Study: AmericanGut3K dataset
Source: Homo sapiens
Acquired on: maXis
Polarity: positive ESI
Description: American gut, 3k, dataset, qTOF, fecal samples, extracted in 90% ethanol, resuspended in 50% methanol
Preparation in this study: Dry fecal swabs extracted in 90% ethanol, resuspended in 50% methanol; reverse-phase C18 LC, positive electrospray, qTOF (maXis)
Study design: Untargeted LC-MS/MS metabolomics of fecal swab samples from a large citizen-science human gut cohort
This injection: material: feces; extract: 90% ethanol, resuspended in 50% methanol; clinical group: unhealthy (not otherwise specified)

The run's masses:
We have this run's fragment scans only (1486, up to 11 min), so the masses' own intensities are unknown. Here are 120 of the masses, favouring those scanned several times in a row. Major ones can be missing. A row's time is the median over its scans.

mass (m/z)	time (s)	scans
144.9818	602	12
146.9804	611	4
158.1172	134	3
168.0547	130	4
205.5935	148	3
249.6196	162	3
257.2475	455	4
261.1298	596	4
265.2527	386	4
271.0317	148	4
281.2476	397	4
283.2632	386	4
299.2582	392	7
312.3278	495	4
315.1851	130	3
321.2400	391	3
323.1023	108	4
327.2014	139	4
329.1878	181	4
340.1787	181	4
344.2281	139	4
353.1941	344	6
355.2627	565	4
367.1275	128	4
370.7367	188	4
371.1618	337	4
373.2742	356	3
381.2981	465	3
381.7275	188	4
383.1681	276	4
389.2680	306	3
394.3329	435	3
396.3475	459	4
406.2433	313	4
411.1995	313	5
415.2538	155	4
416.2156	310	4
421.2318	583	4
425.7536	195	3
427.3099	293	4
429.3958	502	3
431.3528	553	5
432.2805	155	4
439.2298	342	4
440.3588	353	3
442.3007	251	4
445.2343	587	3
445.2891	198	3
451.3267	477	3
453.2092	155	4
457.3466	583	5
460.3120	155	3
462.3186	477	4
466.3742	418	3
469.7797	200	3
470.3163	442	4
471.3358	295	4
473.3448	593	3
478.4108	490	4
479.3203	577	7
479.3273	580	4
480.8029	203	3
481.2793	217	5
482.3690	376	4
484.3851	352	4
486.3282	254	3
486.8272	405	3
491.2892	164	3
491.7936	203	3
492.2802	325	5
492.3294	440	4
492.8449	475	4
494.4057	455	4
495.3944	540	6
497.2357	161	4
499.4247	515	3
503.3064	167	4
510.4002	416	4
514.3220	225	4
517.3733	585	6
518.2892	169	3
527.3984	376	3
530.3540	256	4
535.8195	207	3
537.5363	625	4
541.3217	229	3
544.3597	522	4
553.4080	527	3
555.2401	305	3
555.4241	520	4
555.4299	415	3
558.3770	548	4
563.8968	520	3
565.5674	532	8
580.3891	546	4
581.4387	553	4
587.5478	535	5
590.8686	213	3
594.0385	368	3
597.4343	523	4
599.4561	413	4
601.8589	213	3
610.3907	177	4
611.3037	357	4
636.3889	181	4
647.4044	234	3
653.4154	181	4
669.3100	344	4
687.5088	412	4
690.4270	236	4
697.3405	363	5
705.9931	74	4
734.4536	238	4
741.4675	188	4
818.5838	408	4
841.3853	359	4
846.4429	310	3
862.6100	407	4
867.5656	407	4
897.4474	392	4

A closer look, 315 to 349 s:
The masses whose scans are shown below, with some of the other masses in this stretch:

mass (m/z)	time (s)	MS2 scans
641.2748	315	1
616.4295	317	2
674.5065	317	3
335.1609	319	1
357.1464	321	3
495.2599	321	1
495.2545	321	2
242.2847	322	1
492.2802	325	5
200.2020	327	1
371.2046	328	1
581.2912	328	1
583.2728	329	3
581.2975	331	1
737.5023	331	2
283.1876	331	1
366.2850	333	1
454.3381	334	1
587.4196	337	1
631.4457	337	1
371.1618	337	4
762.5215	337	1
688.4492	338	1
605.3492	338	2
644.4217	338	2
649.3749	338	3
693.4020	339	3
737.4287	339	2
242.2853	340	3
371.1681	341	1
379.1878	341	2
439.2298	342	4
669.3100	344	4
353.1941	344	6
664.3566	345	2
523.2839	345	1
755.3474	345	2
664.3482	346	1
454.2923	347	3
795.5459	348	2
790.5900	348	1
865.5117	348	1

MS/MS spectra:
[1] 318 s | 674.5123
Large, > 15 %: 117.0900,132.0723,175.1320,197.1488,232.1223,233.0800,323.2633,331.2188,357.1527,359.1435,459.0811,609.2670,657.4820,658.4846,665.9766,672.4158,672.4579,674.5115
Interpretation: Ion formula probably C44H68NO4+. This ion alone may not settle the call.

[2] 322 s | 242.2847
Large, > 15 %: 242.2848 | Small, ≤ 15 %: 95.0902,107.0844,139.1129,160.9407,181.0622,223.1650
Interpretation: Ion formula probably C16H36N+.

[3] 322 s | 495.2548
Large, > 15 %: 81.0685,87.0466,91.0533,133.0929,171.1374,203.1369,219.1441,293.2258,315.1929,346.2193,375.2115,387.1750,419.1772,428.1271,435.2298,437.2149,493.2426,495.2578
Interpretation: Ion formula probably C24H40NaO9+. This scan alone may not settle the call.

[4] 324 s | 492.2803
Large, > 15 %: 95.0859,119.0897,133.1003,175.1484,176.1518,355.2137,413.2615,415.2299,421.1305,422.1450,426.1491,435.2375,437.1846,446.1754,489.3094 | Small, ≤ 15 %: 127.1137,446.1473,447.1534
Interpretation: The ion is C23H42NO10+. This scan alone may not settle the call.

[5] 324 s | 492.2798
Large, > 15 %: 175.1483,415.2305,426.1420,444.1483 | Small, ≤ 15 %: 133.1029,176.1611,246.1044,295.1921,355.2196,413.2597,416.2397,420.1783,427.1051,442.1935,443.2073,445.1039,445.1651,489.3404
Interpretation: Ion formula probably C23H42NO10+. This scan alone may not settle the call. Estimated probability 0.77.
Assigned peaks:
175.1483 = C13H19+
415.2305 = C21H35O8+ (C2H7NO2 lost)
416.2397 = C21H36O8+•

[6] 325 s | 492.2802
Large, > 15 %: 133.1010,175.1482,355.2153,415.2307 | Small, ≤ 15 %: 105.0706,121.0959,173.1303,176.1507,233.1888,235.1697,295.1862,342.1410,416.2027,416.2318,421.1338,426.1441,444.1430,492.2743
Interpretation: Ion formula probably C23H42NO10+. This scan alone may not settle the call. Estimated probability 0.79.
Assigned peaks:
105.0706 = C8H9+
133.1010 = C10H13+
175.1482 = C13H19+
233.1888 = C16H25O+
235.1697 = C15H23O2+
342.1410 = C12H24NO10+ (C11H18 lost)
355.2153 = C22H29NO3+•
415.2307 = C21H35O8+ (C2H7NO2 lost)
492.2743 = precursor

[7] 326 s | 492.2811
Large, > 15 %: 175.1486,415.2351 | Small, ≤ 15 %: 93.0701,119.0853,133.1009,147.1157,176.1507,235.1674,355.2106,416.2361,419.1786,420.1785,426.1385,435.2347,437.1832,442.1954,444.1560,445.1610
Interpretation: Likely formula C23H38O10 ([M+NH4]+, ion C23H42NO10+). This scan alone may not settle the call. Estimated probability 0.87.
Assigned peaks:
93.0701 = C7H9+
119.0853 = C9H11+
133.1009 = C10H13+
147.1157 = C11H15+
175.1486 = C13H19+
235.1674 = C15H23O2+
355.2106 = C19H31O6+ (C4H11NO4 lost)

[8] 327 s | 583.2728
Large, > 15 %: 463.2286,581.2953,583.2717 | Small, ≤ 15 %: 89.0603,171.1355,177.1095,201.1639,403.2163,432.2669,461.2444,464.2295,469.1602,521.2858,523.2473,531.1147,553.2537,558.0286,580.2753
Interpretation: Ion formula probably C27H44NaO12+. This scan alone may not settle the call.

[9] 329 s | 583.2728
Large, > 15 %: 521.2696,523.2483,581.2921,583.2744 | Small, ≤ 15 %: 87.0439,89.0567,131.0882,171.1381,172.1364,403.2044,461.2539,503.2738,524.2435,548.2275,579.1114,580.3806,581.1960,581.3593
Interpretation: Ion formula probably C27H44NaO12+.

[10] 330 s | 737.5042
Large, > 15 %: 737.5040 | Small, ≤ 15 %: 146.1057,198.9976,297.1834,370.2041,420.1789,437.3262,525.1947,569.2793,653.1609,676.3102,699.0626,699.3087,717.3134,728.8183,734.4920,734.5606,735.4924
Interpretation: Ion formula probably C36H74NaO13+. This ion alone may not settle the call.

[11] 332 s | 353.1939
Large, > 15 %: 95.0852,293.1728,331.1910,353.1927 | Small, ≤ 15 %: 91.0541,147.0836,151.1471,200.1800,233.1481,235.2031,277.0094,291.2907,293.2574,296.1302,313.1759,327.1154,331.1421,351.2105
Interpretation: Ion formula probably C17H30NaO6+.

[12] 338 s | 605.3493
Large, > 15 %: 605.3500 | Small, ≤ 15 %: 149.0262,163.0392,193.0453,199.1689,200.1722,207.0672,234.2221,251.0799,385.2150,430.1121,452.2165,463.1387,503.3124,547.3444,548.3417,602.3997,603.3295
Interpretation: The ion is C28H54NaO12+. This scan alone may not settle the call.

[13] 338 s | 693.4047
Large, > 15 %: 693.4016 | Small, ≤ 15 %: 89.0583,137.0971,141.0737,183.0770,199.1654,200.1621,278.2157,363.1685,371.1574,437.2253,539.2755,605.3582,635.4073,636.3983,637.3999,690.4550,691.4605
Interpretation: Ion formula probably C32H62NaO14+. This ion alone may not settle the call.

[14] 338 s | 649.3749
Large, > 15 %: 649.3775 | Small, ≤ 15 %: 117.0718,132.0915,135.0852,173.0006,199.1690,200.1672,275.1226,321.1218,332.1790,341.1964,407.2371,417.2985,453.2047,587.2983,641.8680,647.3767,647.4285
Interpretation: Ion formula probably C30H58NaO13+. This scan alone may not settle the call.

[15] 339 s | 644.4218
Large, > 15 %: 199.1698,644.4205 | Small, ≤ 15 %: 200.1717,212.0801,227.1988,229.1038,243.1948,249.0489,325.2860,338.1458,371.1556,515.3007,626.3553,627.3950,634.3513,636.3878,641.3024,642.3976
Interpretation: Ion formula probably C30H62NO13+. Estimated probability 0.73. Class: Carboxylic acids and derivatives.
Assigned peaks:
199.1698 = C12H23O2+
227.1988 = C14H27O2+
243.1948 = C14H27O3+
338.1458 = C13H24NO9+
371.1556 = C14H27O11+
627.3950 = C30H59O13+ (NH3 lost)
644.4205 = precursor

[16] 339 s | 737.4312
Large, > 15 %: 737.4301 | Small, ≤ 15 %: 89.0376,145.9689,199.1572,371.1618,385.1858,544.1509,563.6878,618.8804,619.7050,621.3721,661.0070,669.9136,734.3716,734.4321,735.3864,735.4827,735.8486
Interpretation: Ion formula probably C34H66NaO15+. This ion alone may not settle the call.

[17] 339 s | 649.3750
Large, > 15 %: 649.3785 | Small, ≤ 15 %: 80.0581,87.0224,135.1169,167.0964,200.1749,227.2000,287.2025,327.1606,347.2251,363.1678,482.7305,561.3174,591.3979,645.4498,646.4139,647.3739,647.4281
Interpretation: Ion formula probably C30H58NaO13+. This scan alone may not settle the call.

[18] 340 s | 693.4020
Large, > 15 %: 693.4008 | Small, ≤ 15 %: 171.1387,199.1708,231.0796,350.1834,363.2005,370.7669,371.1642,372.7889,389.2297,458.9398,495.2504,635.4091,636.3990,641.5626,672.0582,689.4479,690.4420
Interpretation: Ion formula probably C32H62NaO14+. This ion alone may not settle the call.

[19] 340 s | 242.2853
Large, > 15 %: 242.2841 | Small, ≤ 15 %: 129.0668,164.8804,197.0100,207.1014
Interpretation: Ion formula probably C16H36N+.

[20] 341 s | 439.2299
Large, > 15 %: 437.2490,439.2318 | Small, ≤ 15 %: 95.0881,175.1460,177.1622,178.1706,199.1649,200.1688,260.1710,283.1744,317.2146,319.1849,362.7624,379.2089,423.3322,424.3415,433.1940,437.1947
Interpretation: The ion is C21H36NaO8+. This scan alone may not settle the call.

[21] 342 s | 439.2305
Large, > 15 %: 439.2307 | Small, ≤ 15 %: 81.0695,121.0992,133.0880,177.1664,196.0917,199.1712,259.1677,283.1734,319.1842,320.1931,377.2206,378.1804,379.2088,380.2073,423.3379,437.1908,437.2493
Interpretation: Ion formula probably C21H36NaO8+.

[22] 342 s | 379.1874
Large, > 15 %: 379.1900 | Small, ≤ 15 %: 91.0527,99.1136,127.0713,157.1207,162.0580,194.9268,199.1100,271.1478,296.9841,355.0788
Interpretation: Likely formula C22H28O4 ([M+Na]+, ion C22H28NaO4+).

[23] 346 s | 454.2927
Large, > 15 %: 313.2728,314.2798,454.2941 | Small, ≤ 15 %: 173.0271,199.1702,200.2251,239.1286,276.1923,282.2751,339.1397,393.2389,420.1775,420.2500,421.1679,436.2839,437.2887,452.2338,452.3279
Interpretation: Lipid: LPE 16:0 (C21H44NO7P, [M+H]+). The spectrum gives chain length, not branching or attachment site.
Assigned peaks:
239.1286 = C13H19O4+
313.2728 = C19H37O3+ (C2H8NO4P lost)
393.2389 = C19H38O6P+ (C2H7NO lost)
420.2500 = C20H39NO6P+
436.2839 = C21H43NO6P+ (H2O lost)
454.2941 = precursor

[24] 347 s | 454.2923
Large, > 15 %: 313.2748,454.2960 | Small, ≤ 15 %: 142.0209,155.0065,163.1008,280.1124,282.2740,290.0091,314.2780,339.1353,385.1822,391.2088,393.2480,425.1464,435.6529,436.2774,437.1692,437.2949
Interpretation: Level 3: LPE 16:0 | C21H44NO7P | [M+H]+.
Assigned peaks:
313.2748 = C19H37O3+ (C2H8NO4P lost)
454.2960 = precursor

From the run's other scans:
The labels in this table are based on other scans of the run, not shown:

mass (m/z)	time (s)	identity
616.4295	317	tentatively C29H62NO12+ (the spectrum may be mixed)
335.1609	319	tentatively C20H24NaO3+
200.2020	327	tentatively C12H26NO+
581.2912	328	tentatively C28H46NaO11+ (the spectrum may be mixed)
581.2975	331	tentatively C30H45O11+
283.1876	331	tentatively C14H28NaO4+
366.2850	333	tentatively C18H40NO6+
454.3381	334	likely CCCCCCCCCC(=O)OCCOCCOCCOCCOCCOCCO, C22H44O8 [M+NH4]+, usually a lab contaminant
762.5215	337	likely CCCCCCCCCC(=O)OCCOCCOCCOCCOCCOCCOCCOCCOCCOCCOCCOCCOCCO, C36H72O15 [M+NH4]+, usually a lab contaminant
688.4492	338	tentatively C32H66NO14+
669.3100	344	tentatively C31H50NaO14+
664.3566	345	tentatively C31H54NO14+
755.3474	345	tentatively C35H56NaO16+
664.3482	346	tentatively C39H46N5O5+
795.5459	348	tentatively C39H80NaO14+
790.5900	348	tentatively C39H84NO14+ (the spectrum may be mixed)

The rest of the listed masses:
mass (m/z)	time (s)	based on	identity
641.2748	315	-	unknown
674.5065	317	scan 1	tentatively C44H68NO4+
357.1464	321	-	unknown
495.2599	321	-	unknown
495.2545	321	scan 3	tentatively C24H40NaO9+
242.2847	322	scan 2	tentatively C16H36N+
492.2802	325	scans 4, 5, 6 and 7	probably C23H38O10 [M+NH4]+
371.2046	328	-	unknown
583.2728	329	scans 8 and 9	tentatively C27H44NaO12+
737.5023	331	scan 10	tentatively C36H74NaO13+
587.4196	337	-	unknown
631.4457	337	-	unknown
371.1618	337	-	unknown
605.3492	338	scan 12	probably C28H54NaO12+
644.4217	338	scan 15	tentatively C30H62NO13+
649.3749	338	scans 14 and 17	tentatively C30H58NaO13+
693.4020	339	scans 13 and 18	tentatively C32H62NaO14+
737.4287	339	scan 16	tentatively C34H66NaO15+
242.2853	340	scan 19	tentatively C16H36N+
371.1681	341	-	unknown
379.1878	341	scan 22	probably C22H28O4 [M+Na]+
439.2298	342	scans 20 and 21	probably C21H36NaO8+
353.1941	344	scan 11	tentatively C17H30NaO6+
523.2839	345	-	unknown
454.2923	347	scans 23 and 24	LPE 16:0, C21H44NO7P [M+H]+
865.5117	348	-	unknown